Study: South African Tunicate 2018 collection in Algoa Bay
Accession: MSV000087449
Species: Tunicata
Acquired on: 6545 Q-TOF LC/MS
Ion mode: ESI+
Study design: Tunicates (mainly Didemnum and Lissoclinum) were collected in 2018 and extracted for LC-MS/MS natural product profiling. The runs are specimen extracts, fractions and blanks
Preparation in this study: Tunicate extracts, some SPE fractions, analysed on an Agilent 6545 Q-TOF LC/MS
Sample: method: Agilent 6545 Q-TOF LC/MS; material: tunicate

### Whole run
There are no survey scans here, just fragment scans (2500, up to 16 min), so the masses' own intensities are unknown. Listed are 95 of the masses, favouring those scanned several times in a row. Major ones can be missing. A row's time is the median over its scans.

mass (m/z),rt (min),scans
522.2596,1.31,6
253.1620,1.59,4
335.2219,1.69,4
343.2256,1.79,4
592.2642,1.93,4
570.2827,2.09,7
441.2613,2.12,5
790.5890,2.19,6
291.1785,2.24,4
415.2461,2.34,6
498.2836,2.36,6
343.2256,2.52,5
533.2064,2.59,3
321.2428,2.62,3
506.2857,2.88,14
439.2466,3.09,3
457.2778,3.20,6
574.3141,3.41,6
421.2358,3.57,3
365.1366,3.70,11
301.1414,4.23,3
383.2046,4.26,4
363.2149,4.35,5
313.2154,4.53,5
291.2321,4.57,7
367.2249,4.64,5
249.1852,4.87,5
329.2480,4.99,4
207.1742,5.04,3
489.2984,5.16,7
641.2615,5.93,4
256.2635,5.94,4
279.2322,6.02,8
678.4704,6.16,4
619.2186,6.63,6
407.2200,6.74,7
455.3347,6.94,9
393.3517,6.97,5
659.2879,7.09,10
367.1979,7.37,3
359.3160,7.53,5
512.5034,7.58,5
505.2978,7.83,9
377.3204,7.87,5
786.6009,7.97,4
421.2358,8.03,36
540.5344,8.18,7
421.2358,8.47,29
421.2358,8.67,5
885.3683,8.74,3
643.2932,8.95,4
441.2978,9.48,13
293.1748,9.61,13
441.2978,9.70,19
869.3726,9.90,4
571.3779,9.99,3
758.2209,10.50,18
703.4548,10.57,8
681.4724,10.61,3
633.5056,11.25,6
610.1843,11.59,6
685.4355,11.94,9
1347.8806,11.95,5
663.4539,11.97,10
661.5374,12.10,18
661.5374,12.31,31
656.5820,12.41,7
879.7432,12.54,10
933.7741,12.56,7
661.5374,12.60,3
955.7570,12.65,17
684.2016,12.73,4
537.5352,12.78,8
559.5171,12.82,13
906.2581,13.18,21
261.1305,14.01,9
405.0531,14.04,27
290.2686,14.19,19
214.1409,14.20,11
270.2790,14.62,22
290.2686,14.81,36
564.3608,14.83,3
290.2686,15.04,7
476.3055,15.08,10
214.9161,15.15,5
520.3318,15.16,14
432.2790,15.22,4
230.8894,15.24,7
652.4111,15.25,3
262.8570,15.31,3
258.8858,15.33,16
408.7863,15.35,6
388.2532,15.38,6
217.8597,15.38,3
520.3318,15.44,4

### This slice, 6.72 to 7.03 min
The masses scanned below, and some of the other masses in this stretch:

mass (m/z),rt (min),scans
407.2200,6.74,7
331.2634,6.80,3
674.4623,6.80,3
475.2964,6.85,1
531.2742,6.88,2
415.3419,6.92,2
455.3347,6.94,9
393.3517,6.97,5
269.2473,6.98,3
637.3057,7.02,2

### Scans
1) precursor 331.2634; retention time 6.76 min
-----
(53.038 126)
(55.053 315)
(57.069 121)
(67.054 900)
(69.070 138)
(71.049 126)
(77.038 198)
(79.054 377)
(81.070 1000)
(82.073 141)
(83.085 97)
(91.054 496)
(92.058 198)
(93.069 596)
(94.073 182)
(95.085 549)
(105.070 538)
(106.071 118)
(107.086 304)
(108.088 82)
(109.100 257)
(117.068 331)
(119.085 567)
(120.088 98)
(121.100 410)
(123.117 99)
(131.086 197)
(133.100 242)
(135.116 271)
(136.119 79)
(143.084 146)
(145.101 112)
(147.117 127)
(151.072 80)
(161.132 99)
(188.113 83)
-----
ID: Tentatively the lipid FA 22:4;O (C22H36O3, [M+H-H2O]+).
Fragment ions:
161.132 C12H17+ loss of C10H18O2
147.117 C11H15+ loss of C11H20O2
145.101 C11H13+ loss of C11H22O2
135.116 C10H15+ loss of C12H20O2
131.086 C10H11+
123.117 C9H15+
121.100 C9H13+
119.085 C9H11+
109.100 C8H13+
107.086 C8H11+
105.070 C8H9+
95.085 C7H11+
93.069 C7H9+
91.054 C7H7+
83.085 C6H11+
81.070 C6H9+
79.054 C6H7+
77.038 C6H5+
71.049 C4H7O+
69.070 C5H9+
67.054 C5H7+
57.069 C4H9+
55.053 C4H7+
53.038 C4H5+

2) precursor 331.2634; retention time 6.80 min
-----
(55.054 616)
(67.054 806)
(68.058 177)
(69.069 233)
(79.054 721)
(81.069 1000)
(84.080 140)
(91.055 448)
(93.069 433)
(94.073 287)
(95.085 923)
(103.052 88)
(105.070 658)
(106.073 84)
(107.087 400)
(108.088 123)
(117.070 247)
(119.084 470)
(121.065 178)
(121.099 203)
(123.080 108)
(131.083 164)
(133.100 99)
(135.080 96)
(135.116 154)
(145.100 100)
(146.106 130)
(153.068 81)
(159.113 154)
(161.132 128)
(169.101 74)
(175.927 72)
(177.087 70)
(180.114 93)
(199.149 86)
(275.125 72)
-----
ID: Fragments with one fitting formula: 161.132 C12H17+, 145.100 C11H13+, 135.116 C10H15+, 123.080 C8H11O+, 121.065 C8H9O+, 117.070 C9H9+, 105.070 C8H9+, 95.085 C7H11+, 93.069 C7H9+, 91.055 C7H7+, 84.080 C5H10N+, 81.069 C6H9+, 79.054 C6H7+, 69.069 C5H9+, 67.054 C5H7+, 55.054 C4H7+.

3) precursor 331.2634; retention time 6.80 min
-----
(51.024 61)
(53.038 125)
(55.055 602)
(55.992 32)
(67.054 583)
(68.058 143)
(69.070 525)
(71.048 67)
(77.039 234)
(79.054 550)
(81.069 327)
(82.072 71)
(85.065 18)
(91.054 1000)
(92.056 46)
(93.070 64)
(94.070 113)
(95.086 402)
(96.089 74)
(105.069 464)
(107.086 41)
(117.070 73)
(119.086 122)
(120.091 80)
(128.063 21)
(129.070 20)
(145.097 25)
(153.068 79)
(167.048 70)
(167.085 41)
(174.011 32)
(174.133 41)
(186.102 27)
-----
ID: C22H35O2+; most likely C22H34O2 as [M+H]+. No structure assigned.
Fragment ions:
167.085 C13H11+
119.086 C9H11+
117.070 C9H9+
107.086 C8H11+
105.069 C8H9+
95.086 C7H11+
93.070 C7H9+
91.054 C7H7+
79.054 C6H7+
77.039 C6H5+
69.070 C5H9+
67.054 C5H7+
55.055 C4H7+
53.038 C4H5+
51.024 C4H3+

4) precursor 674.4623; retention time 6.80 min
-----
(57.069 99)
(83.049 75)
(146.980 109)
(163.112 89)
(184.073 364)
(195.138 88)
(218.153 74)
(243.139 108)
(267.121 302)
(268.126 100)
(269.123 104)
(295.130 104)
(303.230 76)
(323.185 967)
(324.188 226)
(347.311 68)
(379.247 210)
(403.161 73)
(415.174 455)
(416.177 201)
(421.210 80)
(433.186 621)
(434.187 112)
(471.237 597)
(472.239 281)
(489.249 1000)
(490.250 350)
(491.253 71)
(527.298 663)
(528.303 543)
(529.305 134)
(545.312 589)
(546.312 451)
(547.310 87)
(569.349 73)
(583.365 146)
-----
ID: Fragments with one fitting formula: 163.112 C11H15O+, 57.069 C4H9+.

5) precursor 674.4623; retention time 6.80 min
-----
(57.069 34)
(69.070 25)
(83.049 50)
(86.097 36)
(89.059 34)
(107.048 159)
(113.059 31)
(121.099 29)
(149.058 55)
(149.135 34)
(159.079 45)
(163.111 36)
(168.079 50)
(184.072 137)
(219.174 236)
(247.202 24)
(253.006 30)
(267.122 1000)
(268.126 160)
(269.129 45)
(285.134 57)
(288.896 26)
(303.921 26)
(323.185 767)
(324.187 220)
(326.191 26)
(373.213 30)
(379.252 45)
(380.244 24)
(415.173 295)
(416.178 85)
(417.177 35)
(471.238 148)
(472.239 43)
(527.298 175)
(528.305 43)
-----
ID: [M+NH4]+ of C39H60O8, probably CC(C)(C)c1cc(CCC(=O)OCC(CO)(CO)COC(=O)CCc2cc(C(C)(C)C)c(O)c(C(C)(C)C)c2)cc(C(C)(C)C)c1O.
Candidates for C39H60O8 [M+NH4]+, with the chance of each:
CC(C)(C)c1cc(CCC(=O)OCC(CO)(CO)COC(=O)CCc2cc(C(C)(C)C)c(O)c(C(C)(C)C)c2)cc(C(C)(C)C)c1O (74%)
none of these (26%)
Fragment ions:
323.185 C18H27O5+
285.134 C14H21O6+
267.122 C14H19O5+
219.174 C15H23O+
83.049 C5H7O+

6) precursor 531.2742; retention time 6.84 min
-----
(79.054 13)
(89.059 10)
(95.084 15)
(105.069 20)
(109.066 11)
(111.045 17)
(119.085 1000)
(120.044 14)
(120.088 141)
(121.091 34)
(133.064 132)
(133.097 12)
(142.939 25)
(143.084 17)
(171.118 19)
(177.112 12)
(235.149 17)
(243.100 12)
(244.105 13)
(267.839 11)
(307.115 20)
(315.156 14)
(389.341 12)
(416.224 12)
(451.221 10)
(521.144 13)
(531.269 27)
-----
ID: Ranked ion formulas (unconfirmed): C25H43N2O8S+ 0.12. Fragments with one fitting formula: 119.085 C9H11+.

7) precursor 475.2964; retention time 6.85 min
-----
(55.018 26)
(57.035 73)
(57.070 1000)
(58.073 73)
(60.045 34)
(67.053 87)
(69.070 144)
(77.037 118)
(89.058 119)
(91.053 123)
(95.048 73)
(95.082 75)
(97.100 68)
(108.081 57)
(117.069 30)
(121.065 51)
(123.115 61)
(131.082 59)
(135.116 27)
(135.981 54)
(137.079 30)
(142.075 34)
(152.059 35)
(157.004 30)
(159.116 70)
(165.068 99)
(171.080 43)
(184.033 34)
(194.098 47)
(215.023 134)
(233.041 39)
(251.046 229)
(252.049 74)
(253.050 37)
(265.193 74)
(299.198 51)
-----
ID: C28H44O4P+; most likely C28H43O4P as [M+H]+. No structure assigned. Class: Organic phosphoric acids and derivatives. A better scan would help confirm this.
Candidates for C28H43O4P [M+H]+, with the chance of each:
bis(2,4-ditert-butylphenyl) hydrogen phosphate, CC(C)(C)c1ccc(OP(=O)(O)Oc2ccc(C(C)(C)C)cc2C(C)(C)C)c(C(C)(C)C)c1 (36%)
CC(C)(C)CC(C)(C)c1ccc(OP(=O)(O)Oc2ccc(C(C)(C)CC(C)(C)C)cc2)cc1 (11%)
bis(2,6-ditert-butylphenyl) hydrogen phosphate, CC(C)(C)c1cccc(C(C)(C)C)c1OP(=O)(O)Oc1c(C(C)(C)C)cccc1C(C)(C)C (5%)
bis(4-tert-butylphenyl) 2-ethylhexyl phosphate, CCCCC(CC)COP(=O)(Oc1ccc(C(C)(C)C)cc1)Oc1ccc(C(C)(C)C)cc1 (4%)
bis(3,5-ditert-butylphenyl) hydrogen phosphate, CC(C)(C)c1cc(OP(=O)(O)Oc2cc(C(C)(C)C)cc(C(C)(C)C)c2)cc(C(C)(C)C)c1 (3%)
none of these (41%)
Fragment ions:
265.193 C13H30O3P+
251.046 C12H12O4P+
171.080 C12H11O+
159.116 C12H15+
121.065 C8H9O+
97.100 C7H13+
91.053 C7H7+
69.070 C5H9+
57.070 C4H9+

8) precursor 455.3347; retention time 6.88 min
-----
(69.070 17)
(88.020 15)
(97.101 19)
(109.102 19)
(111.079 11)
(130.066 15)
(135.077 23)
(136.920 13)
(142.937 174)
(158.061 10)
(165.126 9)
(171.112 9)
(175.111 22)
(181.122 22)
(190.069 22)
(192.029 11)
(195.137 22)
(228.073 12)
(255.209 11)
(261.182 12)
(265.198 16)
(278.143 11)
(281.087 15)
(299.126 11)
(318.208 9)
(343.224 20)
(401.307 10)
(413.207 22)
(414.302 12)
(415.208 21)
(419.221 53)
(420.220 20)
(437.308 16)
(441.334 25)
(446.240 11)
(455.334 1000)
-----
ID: Ion formula probably C24H48NaO6+. A better scan would help confirm this.

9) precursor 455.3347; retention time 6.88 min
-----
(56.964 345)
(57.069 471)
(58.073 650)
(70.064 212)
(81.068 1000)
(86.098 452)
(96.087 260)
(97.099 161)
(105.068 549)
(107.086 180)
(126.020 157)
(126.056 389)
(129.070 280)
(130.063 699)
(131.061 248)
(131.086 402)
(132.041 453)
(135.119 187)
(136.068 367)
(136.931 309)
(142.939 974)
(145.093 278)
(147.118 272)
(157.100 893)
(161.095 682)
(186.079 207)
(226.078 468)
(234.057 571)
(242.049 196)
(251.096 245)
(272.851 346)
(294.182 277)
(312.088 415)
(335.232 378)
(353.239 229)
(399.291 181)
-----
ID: Fragments with one fitting formula: 129.070 C10H9+, 107.086 C8H11+, 70.064 C4H8N+, 57.069 C4H9+.

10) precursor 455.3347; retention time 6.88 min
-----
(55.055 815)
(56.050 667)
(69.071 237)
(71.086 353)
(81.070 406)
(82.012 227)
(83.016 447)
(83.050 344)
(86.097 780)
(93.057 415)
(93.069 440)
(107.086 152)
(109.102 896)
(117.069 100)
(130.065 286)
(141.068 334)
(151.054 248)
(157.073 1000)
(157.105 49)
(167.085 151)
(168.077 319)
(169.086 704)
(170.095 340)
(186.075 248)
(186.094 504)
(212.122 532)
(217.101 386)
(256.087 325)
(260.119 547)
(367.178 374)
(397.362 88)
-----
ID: Fragments with one fitting formula: 170.095 C12H12N+, 130.065 C9H8N+, 117.069 C9H9+, 109.102 C8H13+, 107.086 C8H11+, 93.069 C7H9+, 86.097 C5H12N+, 81.070 C6H9+, 71.086 C5H11+, 69.071 C5H9+, 56.050 C3H6N+, 55.055 C4H7+.

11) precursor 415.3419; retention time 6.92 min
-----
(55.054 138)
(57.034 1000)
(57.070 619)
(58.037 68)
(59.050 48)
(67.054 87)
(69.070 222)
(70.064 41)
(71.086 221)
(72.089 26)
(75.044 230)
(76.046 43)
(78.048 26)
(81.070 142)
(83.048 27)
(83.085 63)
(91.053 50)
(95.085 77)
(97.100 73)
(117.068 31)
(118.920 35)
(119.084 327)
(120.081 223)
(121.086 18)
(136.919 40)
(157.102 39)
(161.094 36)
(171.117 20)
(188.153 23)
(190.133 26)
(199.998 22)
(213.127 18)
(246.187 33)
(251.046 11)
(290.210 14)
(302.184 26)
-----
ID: Fragments with one fitting formula: 120.081 C8H10N+, 97.100 C7H13+, 95.085 C7H11+, 83.085 C6H11+, 81.070 C6H9+, 75.044 C3H7O2+, 71.086 C5H11+, 69.070 C5H9+, 67.054 C5H7+, 57.070 C4H9+, 57.034 C3H5O+, 55.054 C4H7+.

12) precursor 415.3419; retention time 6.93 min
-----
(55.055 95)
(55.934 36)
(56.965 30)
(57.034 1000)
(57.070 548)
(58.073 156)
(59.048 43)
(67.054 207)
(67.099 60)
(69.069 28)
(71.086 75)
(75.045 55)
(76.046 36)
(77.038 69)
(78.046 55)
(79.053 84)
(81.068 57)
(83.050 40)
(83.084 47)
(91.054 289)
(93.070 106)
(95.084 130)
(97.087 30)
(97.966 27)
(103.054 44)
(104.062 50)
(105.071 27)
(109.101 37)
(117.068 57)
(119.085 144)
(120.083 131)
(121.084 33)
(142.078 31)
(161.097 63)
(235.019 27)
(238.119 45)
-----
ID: Ranked ion formulas (unconfirmed): C24H47O5+ 0.70. If right, neutral C24H46O5, [M+H]+. If C24H47O5+: fragments: 161.097 C11H13O+, 119.085 C9H11+, 103.054 C8H7+, 93.070 C7H9+, 91.054 C7H7+, 83.050 C5H7O+, 79.053 C6H7+, 77.038 C6H5+, 75.045 C3H7O2+, 71.086 C5H11+, 67.054 C5H7+, 57.070 C4H9+, 57.034 C3H5O+, 55.055 C4H7+.

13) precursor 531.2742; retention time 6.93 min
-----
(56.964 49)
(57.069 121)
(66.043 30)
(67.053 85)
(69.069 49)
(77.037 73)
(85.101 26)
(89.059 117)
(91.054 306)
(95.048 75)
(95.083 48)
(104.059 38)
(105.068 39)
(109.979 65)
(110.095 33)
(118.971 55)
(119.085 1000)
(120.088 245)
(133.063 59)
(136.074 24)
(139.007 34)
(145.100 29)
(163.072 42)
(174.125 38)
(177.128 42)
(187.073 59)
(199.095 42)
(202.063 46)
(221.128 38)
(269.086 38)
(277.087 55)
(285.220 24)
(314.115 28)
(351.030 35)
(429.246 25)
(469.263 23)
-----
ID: Fragments with one fitting formula: 119.085 C9H11+, 91.054 C7H7+, 89.059 C4H9O2+, 57.069 C4H9+.

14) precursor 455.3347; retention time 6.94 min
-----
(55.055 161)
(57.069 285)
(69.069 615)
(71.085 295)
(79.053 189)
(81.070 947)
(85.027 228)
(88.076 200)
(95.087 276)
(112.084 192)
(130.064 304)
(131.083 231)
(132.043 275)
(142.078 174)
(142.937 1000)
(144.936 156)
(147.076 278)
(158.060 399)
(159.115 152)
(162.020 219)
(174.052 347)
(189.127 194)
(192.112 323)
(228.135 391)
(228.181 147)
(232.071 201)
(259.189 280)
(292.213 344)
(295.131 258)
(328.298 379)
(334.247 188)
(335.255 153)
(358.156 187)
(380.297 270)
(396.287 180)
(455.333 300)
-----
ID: Ion formula probably C24H48NaO6+. A better scan would help confirm this.

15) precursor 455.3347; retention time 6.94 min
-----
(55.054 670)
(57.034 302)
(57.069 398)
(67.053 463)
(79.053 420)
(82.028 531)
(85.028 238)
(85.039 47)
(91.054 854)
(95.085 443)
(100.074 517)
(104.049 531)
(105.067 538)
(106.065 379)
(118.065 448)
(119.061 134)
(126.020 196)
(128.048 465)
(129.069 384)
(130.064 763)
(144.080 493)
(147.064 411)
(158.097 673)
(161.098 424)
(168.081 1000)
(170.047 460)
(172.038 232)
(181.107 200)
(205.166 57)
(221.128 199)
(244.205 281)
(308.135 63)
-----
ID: Ion formula probably C24H48NaO6+. A better scan would help confirm this.

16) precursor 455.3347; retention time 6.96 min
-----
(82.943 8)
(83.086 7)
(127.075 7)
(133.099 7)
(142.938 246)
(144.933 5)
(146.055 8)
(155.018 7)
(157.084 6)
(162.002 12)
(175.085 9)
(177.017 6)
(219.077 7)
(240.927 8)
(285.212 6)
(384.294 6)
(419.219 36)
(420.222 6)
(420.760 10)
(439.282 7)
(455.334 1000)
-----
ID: Ion formula probably C24H48NaO6+. A better scan would help confirm this.

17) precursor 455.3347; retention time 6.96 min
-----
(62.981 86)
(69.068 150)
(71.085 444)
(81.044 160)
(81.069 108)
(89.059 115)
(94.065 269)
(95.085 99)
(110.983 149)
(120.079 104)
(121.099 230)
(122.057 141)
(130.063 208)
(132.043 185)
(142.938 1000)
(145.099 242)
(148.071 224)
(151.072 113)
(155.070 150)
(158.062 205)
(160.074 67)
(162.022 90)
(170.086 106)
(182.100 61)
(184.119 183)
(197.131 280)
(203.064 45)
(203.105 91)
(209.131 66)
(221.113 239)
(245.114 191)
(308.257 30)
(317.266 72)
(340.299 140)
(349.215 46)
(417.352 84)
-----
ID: Fragments with one fitting formula: 95.085 C7H11+, 94.065 C6H8N+, 89.059 C4H9O2+, 81.069 C6H9+, 81.044 C4H5N2+, 71.085 C5H11+.

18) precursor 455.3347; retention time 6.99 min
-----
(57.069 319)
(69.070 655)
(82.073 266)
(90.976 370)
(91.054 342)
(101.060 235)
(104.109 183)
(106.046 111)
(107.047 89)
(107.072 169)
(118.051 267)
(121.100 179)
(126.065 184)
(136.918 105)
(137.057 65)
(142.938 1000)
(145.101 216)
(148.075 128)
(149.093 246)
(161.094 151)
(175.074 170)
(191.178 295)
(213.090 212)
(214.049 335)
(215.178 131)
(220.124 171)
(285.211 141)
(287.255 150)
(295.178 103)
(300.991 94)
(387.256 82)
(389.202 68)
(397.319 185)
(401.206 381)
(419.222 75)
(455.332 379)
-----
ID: Fragments with one fitting formula: 145.101 C11H13+, 126.065 C5H8N3O+, 121.100 C9H13+, 101.060 C5H9O2+, 91.054 C7H7+, 69.070 C5H9+, 57.069 C4H9+.

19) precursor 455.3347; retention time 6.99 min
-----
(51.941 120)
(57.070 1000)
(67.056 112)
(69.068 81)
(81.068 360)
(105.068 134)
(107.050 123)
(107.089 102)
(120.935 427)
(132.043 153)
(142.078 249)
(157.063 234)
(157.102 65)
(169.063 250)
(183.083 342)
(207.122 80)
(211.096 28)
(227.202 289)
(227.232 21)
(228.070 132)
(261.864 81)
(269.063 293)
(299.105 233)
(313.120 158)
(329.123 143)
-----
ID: Ion formula probably C24H48NaO6+. A better scan would help confirm this.

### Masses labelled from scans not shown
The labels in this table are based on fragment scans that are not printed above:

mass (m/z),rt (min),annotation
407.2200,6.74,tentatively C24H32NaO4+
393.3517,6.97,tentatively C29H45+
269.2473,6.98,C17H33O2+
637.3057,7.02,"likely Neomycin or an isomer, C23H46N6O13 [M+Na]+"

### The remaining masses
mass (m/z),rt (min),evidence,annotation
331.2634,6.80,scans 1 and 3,"tentatively FA 22:4;O, C22H36O3 [M+H-H2O]+"
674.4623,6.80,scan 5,"likely CC(C)(C)c1cc(CCC(=O)OCC(CO)(CO)COC(=O)CCc2cc(C(C)(C)C)c(O)c(C(C)(C)C)c2)cc(C(C)(C)C)c1O, C39H60O8 [M+NH4]+, usually a lab contaminant"
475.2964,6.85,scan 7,probably C28H43O4P [M+H]+
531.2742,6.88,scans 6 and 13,unlabelled
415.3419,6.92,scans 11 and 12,unlabelled
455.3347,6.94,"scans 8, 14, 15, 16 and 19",tentatively C24H48NaO6+